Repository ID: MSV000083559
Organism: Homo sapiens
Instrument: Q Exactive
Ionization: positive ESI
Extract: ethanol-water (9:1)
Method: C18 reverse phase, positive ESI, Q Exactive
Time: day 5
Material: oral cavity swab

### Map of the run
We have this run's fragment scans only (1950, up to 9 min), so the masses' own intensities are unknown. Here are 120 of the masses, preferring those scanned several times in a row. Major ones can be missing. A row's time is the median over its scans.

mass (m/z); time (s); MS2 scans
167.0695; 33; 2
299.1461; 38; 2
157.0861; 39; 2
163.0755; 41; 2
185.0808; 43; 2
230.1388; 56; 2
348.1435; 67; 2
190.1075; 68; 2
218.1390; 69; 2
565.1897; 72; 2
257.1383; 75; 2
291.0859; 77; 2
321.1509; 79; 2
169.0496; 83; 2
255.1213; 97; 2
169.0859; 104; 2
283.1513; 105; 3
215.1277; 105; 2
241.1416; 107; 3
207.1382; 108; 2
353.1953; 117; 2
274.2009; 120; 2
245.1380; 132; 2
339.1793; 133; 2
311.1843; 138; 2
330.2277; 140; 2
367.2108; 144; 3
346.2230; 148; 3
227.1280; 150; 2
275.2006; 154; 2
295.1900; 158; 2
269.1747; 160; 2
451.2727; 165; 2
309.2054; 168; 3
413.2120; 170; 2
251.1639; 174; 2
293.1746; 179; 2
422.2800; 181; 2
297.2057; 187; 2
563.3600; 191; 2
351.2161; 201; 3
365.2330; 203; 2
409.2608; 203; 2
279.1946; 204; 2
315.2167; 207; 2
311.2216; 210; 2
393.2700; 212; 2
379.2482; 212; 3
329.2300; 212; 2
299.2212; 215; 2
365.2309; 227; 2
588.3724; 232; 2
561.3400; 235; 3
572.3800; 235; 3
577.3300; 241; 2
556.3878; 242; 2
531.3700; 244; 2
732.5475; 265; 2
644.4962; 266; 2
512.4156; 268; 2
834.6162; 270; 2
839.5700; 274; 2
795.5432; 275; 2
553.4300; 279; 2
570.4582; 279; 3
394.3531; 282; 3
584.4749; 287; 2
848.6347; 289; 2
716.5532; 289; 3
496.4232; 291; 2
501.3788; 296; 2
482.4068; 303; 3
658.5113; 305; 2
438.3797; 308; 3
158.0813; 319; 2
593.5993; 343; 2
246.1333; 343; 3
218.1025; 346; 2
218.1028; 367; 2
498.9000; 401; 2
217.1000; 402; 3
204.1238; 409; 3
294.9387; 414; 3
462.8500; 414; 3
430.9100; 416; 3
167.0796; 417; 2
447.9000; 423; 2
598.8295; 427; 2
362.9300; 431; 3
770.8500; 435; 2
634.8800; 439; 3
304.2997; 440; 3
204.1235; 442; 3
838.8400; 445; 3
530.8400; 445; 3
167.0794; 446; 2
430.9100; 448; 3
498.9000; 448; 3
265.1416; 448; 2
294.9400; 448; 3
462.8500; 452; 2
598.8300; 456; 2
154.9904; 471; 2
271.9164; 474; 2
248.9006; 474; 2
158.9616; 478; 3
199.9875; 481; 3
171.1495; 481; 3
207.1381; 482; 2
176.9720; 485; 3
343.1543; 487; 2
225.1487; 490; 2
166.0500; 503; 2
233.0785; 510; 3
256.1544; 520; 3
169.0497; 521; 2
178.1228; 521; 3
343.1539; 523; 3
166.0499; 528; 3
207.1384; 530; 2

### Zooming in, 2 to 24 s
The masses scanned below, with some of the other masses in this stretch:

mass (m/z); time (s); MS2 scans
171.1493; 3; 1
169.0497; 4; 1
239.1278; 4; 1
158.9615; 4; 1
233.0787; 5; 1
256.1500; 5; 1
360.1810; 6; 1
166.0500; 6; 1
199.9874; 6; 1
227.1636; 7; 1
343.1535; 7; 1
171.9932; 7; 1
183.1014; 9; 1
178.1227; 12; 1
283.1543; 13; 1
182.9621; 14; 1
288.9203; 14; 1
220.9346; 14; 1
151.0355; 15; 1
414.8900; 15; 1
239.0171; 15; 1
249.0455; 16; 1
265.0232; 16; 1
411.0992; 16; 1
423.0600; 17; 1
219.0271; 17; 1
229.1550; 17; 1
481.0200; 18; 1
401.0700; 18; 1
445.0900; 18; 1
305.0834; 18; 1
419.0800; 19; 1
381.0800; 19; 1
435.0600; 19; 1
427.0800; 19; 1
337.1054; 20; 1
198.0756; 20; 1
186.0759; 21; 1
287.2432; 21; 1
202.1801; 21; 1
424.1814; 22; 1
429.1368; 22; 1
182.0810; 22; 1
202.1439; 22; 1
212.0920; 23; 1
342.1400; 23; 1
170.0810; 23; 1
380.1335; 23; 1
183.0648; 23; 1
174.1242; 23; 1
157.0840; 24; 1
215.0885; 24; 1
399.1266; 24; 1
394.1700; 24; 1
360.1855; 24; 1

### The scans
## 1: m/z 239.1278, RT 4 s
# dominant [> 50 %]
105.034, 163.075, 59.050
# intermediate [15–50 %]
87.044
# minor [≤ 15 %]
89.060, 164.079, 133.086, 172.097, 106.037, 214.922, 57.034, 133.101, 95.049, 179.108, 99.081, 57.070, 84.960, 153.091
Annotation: Likely formula C13H18O4 ([M+H]+, ion C13H19O4+).
Peaks:
- 57.034: C3H5O+
- 59.050: C3H7O+
- 87.044: C4H7O2+
- 89.060: C4H9O2+
- 95.049: C6H7O+
- 105.034: C7H5O+
- 133.086: C6H13O3+
- 133.101: C10H13+
- 163.075: C10H11O2+

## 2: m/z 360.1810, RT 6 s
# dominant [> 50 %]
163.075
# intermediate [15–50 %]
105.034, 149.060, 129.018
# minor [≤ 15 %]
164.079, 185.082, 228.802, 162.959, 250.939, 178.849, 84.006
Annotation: Likely formula C20H22O5 ([M+NH4]+, ion C20H26NO5+). Class: Benzene and substituted derivatives.
Peaks:
- 105.034: C7H5O+
- 129.018: C5H5O4+
- 149.060: C9H9O2+
- 163.075: C10H11O2+
- 185.082: C9H13O4+

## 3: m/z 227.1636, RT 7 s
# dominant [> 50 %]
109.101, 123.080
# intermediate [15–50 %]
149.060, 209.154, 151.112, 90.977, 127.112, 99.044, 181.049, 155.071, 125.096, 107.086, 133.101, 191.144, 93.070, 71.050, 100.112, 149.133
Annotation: Likely formula C13H22O3 ([M+H]+, ion C13H23O3+).
Peaks:
- 71.050: C4H7O+
- 93.070: C7H9+
- 99.044: C5H7O2+
- 107.086: C8H11+
- 109.101: C8H13+
- 127.112: C8H15O+
- 133.101: C10H13+
- 149.133: C11H17+
- 151.112: C10H15O+
- 155.071: C8H11O3+
- 191.144: C13H19O+
- 209.154: C13H21O2+

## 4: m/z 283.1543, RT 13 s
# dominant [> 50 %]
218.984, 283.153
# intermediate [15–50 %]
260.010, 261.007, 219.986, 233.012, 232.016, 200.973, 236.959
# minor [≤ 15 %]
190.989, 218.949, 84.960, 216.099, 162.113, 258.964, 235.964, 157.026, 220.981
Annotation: Ion formula probably C15H23O5+. This scan alone may not settle the call. Some main peaks are unassigned, so the spectrum may be mixed.

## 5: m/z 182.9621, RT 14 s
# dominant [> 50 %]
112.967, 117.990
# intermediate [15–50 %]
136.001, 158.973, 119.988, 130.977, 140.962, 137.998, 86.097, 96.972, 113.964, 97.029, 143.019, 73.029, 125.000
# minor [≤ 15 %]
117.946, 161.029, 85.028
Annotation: Unknown.

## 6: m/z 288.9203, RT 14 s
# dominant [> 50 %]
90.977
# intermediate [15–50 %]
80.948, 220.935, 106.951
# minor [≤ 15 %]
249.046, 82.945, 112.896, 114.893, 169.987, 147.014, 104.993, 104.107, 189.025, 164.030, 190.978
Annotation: Likely inorganic or metal-containing ion.

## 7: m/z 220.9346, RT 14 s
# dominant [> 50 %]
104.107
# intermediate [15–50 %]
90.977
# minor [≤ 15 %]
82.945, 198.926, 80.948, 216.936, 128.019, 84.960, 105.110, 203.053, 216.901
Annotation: Likely inorganic or metal-containing ion. This scan alone may not settle the call.

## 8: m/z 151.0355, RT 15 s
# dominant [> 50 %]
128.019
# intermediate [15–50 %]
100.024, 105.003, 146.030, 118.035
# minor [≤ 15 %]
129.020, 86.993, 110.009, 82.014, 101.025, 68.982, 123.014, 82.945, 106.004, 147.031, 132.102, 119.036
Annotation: Probably not a sample metabolite as such: magnesium adduct ion, MgC5H7N2O2+.

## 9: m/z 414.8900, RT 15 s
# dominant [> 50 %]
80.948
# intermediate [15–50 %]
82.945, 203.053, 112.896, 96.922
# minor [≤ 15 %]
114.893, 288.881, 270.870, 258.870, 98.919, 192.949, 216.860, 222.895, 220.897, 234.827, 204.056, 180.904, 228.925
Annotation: Likely inorganic or metal-containing ion.

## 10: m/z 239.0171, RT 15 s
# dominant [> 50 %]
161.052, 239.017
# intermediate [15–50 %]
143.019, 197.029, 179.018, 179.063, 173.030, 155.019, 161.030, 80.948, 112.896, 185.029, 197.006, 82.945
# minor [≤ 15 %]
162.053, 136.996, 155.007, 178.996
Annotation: Neutral losses: C2H2O to 197.006, C2H4O2 to 178.996.

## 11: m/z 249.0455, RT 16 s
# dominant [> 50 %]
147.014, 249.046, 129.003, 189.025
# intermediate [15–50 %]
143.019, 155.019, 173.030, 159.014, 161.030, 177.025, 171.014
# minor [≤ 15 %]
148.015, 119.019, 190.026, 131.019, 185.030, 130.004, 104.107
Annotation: Neutral losses: C2H4O2 to 189.025.

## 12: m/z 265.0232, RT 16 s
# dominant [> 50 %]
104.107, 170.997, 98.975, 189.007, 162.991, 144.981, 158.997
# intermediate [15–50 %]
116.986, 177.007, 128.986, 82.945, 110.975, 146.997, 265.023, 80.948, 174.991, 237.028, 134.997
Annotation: Probably not a sample metabolite as such: calcium adduct ion, CaC7H13O8+.

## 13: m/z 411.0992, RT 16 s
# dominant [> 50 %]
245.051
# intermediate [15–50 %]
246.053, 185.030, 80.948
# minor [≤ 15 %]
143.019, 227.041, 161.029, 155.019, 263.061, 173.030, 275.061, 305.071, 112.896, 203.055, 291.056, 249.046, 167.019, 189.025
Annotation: Candidate ion formulas, none certain: C15H24ClN2O7S+, score 0.10.

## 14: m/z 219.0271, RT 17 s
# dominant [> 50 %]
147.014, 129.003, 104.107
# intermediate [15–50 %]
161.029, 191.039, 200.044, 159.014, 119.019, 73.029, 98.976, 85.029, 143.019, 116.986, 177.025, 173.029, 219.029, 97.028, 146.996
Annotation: Ion formula probably C6H12KO6+. This scan alone may not settle the call. Some main peaks are unassigned, so the spectrum may be mixed.

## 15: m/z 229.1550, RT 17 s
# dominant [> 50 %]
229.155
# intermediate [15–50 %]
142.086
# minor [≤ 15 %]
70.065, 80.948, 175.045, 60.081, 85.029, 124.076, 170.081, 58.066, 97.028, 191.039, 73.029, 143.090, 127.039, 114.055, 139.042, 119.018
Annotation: Composition C11H21N2O3+; not identified further.
Peaks:
- 58.066: C3H8N+
- 60.081: C3H10N+
- 70.065: C4H8N+
- 73.029: C3H5O2+
- 85.029: C4H5O2+
- 97.028: C5H5O2+
- 114.055: C5H8NO2+
- 124.076: C7H10NO+
- 127.039: C6H7O3+
- 142.086: C7H12NO2+
- 170.081: C8H12NO3+
- 229.155: precursor

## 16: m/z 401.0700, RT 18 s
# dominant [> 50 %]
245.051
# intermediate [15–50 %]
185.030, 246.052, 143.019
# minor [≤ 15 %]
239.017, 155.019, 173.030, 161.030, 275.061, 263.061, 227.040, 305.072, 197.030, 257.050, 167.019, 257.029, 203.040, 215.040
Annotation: Candidate ion formulas, none certain: C10H18N4O11P+, score 0.43. Neutral losses: C6H10O5 to 239.017.

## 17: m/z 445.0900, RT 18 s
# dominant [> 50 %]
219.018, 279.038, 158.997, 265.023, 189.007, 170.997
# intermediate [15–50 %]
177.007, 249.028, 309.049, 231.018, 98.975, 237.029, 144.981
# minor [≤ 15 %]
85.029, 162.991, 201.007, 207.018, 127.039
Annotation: Likely metal adduct ion.

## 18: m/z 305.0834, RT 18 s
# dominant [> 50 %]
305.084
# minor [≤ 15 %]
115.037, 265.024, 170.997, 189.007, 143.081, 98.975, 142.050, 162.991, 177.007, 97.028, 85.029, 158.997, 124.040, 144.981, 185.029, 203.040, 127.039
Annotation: Likely metal adduct ion.

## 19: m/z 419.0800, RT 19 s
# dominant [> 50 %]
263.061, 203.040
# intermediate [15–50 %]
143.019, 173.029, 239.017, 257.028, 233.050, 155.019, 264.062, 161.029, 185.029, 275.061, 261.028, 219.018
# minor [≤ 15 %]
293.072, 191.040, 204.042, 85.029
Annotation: Neutral losses: C6H10O5 to 257.028, C6H12O6 to 239.017. By mass alone: 85.029 C4H5O2+.

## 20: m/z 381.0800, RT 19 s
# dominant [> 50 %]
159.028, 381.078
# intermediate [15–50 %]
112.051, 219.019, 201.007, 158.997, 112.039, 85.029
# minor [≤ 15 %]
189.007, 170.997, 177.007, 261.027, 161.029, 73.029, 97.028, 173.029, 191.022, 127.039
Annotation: Ion formula probably C15H18NaO10+. This scan alone may not settle the call.

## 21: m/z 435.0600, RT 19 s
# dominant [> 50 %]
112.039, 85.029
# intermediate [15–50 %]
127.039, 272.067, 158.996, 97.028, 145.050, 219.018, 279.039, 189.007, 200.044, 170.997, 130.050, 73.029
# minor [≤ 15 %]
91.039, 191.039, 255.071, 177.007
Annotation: Candidate ion formulas, none certain: C17H15N4O8S+, score 0.31. By mass alone: 145.050 C6H9O4+, 130.050 C5H8NO3+, 127.039 C6H7O3+, 112.039 C5H6NO2+, 97.028 C5H5O2+, 91.039 C3H7O3+, 85.029 C4H5O2+, 73.029 C3H5O2+.

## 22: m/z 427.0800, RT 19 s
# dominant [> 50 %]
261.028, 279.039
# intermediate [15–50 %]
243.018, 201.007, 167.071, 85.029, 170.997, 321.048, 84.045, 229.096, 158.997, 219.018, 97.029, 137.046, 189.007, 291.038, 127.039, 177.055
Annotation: By mass alone: 137.046 C5H5N4O+, 127.039 C6H7O3+, 97.029 C5H5O2+, 85.029 C4H5O2+, 84.045 C4H6NO+. Often a marker: 84.045 (glutamate or glutamine fragment); isomers are possible.

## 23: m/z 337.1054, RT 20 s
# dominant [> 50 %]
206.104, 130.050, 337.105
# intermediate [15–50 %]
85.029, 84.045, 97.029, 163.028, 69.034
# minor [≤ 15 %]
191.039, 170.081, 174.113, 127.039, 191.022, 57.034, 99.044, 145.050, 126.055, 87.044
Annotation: Ion formula probably C18H18NaO5+. This scan alone may not settle the call. Some main peaks are unassigned, so the spectrum may be mixed.

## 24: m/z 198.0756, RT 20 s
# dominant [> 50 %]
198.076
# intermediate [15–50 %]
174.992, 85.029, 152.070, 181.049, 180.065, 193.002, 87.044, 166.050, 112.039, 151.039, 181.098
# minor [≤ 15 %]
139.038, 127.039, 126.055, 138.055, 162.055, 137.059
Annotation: Neutral losses: NH3 to 181.049, H2O to 180.065, CH4O to 166.050, CH2O2 to 152.070. By mass alone: 138.055 C7H8NO2+, 127.039 C6H7O3+, 126.055 C6H8NO2+, 112.039 C5H6NO2+, 87.044 C4H7O2+, 85.029 C4H5O2+.

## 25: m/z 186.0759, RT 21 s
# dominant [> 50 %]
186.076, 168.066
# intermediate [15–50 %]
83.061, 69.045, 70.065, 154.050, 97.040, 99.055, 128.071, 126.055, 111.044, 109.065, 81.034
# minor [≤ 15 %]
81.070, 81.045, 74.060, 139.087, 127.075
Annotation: Ion formula probably C8H12NO4+.
Peaks:
- 70.065: C4H8N+
- 74.060: C3H8NO+
- 81.034: C5H5O+
- 81.070: C6H9+
- 109.065: C7H9O+
- 111.044: C6H7O2+
- 126.055: C6H8NO2+
- 127.075: C7H11O2+
- 128.071: C6H10NO2+
- 154.050: C7H8NO3+
- 168.066: C8H10NO3+
- 186.076: precursor

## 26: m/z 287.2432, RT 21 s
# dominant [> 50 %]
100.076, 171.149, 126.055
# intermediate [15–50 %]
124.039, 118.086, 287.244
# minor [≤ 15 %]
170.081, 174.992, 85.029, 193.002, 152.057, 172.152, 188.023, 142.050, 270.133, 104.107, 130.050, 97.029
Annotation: Tentatively N1,N12-Diacetylspermine, CC(=O)NCCCNCCCCNCCCNC(C)=O (C14H30N4O2, [M+H]+). This scan alone may not settle the call.
Peaks:
- 85.029: C4H5O2+
- 97.029: C5H5O2+
- 100.076: C5H10NO+
- 104.107: C5H14NO+
- 118.086: C5H12NO2+
- 124.039: C6H6NO2+
- 126.055: C6H8NO2+
- 171.149: C9H19N2O+
- 287.244: precursor
Candidates for C14H30N4O2 [M+H]+, with the chance of each:
- N1,N12-Diacetylspermine, CC(=O)NCCCNCCCCNCCCNC(C)=O (0.56)
- none of these (0.44)

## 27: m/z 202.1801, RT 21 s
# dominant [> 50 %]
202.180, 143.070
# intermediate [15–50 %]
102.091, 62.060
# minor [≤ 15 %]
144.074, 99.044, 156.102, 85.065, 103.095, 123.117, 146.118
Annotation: Composition C11H24NO2+; not identified further.

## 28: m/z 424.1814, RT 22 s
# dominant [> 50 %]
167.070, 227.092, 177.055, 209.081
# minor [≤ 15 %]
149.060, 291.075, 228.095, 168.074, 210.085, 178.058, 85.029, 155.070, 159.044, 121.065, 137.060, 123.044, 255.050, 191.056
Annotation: Likely formula C17H26O11 ([M+NH4]+, ion C17H30NO11+).
Peaks:
- 85.029: C4H5O2+
- 121.065: C8H9O+
- 137.060: C8H9O2+
- 149.060: C9H9O2+
- 155.070: C8H11O3+
- 159.044: C10H7O2+
- 167.070: C9H11O3+
- 177.055: C10H9O3+
- 209.081: C11H13O4+
- 227.092: C11H15O5+
- 291.075: C14H13NO6+•
Candidates for C17H26O11 [M+NH4]+, with the chance of each:
- COc1cc(C(O)C(O)CO)cc(OC)c1OC1OC(CO)C(O)C(O)C1O (0.15)
- COc1cc(C(O)C(CO)OC2OC(CO)C(O)C(O)C2O)cc(OC)c1O (0.13)
- COc1cc(C(OC2OC(CO)C(O)C(O)C2O)C(O)CO)cc(OC)c1O (0.12)
- COc1cc(C(O)C(O)COC2OC(CO)C(O)C(O)C2O)cc(OC)c1O (0.03)
- none of these (0.57)

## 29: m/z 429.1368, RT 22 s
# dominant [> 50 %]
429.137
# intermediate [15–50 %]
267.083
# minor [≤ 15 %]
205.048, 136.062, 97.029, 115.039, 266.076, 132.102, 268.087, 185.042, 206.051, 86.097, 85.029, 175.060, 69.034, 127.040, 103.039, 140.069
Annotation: Elutes with scan 28, and together they fit one molecule, C17H26O11, as [M+NH4]+ there and [M+Na]+ here. From this scan alone: Neutral losses: C6H10O5 to 267.083. By mass alone: 132.102 C6H14NO2+, 115.039 C5H7O3+, 97.029 C5H5O2+, 86.097 C5H12N+, 85.029 C4H5O2+.

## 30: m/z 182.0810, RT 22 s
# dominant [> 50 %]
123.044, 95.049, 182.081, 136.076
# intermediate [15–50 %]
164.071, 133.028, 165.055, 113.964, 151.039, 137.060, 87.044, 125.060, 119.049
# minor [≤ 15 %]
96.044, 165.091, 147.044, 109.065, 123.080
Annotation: Composition C9H12NO3+; not identified further.
Peaks:
- 87.044: C4H7O2+
- 95.049: C6H7O+
- 96.044: C5H6NO+
- 109.065: C7H9O+
- 119.049: C8H7O+
- 123.044: C7H7O2+
- 125.060: C7H9O2+
- 133.028: C8H5O2+
- 136.076: C8H10NO+
- 137.060: C8H9O2+
- 147.044: C9H7O2+
- 151.039: C8H7O3+
- 164.071: C9H10NO2+
- 165.055: C9H9O3+
- 182.081: precursor

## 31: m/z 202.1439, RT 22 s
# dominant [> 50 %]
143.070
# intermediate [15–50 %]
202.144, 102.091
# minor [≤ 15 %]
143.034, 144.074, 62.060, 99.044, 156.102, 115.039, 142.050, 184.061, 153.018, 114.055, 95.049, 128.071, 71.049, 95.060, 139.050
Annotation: Composition C10H20NO3+; not identified further.
Peaks:
- 62.060: C2H8NO+
- 99.044: C5H7O2+
- 102.091: C5H12NO+
- 115.039: C5H7O3+
- 143.070: C7H11O3+
- 156.102: C8H14NO2+
- 202.144: precursor

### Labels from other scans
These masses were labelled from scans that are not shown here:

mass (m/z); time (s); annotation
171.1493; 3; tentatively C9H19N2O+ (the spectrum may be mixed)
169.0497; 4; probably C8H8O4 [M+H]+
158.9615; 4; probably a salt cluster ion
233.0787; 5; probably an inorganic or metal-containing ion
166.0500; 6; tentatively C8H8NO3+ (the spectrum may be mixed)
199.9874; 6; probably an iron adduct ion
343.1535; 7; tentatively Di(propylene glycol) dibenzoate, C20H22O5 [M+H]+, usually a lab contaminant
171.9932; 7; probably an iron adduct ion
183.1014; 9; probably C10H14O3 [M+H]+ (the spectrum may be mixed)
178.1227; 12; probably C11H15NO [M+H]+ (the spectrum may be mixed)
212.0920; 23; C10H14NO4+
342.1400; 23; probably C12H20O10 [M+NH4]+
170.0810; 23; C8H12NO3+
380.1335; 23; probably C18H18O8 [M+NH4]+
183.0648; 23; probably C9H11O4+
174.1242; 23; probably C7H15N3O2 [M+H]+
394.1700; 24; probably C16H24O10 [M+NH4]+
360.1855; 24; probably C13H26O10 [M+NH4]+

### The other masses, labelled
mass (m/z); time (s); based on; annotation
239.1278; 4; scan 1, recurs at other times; probably C13H18O4 [M+H]+ (perhaps background, or a peak's tail)
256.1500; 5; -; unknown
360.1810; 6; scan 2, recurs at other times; probably C20H22O5 [M+NH4]+ (perhaps background, or a peak's tail)
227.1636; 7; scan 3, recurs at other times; probably C13H22O3 [M+H]+ (perhaps background, or a peak's tail)
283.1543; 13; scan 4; tentatively C15H23O5+ (the spectrum may be mixed)
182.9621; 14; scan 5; unknown
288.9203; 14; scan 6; probably an inorganic or metal-containing ion
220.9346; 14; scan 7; probably an inorganic or metal-containing ion
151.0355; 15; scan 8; probably a magnesium adduct ion
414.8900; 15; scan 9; probably an inorganic or metal-containing ion
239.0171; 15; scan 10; unknown
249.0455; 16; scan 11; unknown
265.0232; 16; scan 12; probably a calcium adduct ion
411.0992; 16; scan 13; unknown
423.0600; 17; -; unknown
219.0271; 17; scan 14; tentatively C6H12KO6+ (the spectrum may be mixed)
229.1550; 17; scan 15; C11H21N2O3+
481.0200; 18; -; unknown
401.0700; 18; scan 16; unknown
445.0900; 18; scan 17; probably a metal adduct ion
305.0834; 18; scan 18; probably a metal adduct ion
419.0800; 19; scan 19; unknown
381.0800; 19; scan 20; tentatively C15H18NaO10+
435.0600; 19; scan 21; unknown
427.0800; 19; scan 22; unknown
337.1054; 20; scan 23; tentatively C18H18NaO5+ (the spectrum may be mixed)
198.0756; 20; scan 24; unknown
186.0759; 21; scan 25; tentatively C8H12NO4+
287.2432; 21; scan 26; tentatively N1,N12-Diacetylspermine, C14H30N4O2 [M+H]+
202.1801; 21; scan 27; probably C11H24NO2+
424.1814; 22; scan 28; probably C17H26O11 [M+NH4]+
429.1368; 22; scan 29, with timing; probably [M+Na]+ of the molecule that gives 424.1814 (C17H26O11)
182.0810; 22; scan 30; C9H12NO3+
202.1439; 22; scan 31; C10H20NO3+
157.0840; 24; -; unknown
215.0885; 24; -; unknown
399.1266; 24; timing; probably [M+Na]+ of the molecule that gives 394.1700 (C16H24O10)

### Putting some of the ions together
- At 22 s, 2 masses probably come from one molecule, C17H26O11: 424.1814 [M+NH4]+ and 429.1368 [M+Na]+.
- At 24 s, 2 masses probably come from one molecule, C16H24O10: 394.1700 [M+NH4]+ and 399.1266 [M+Na]+.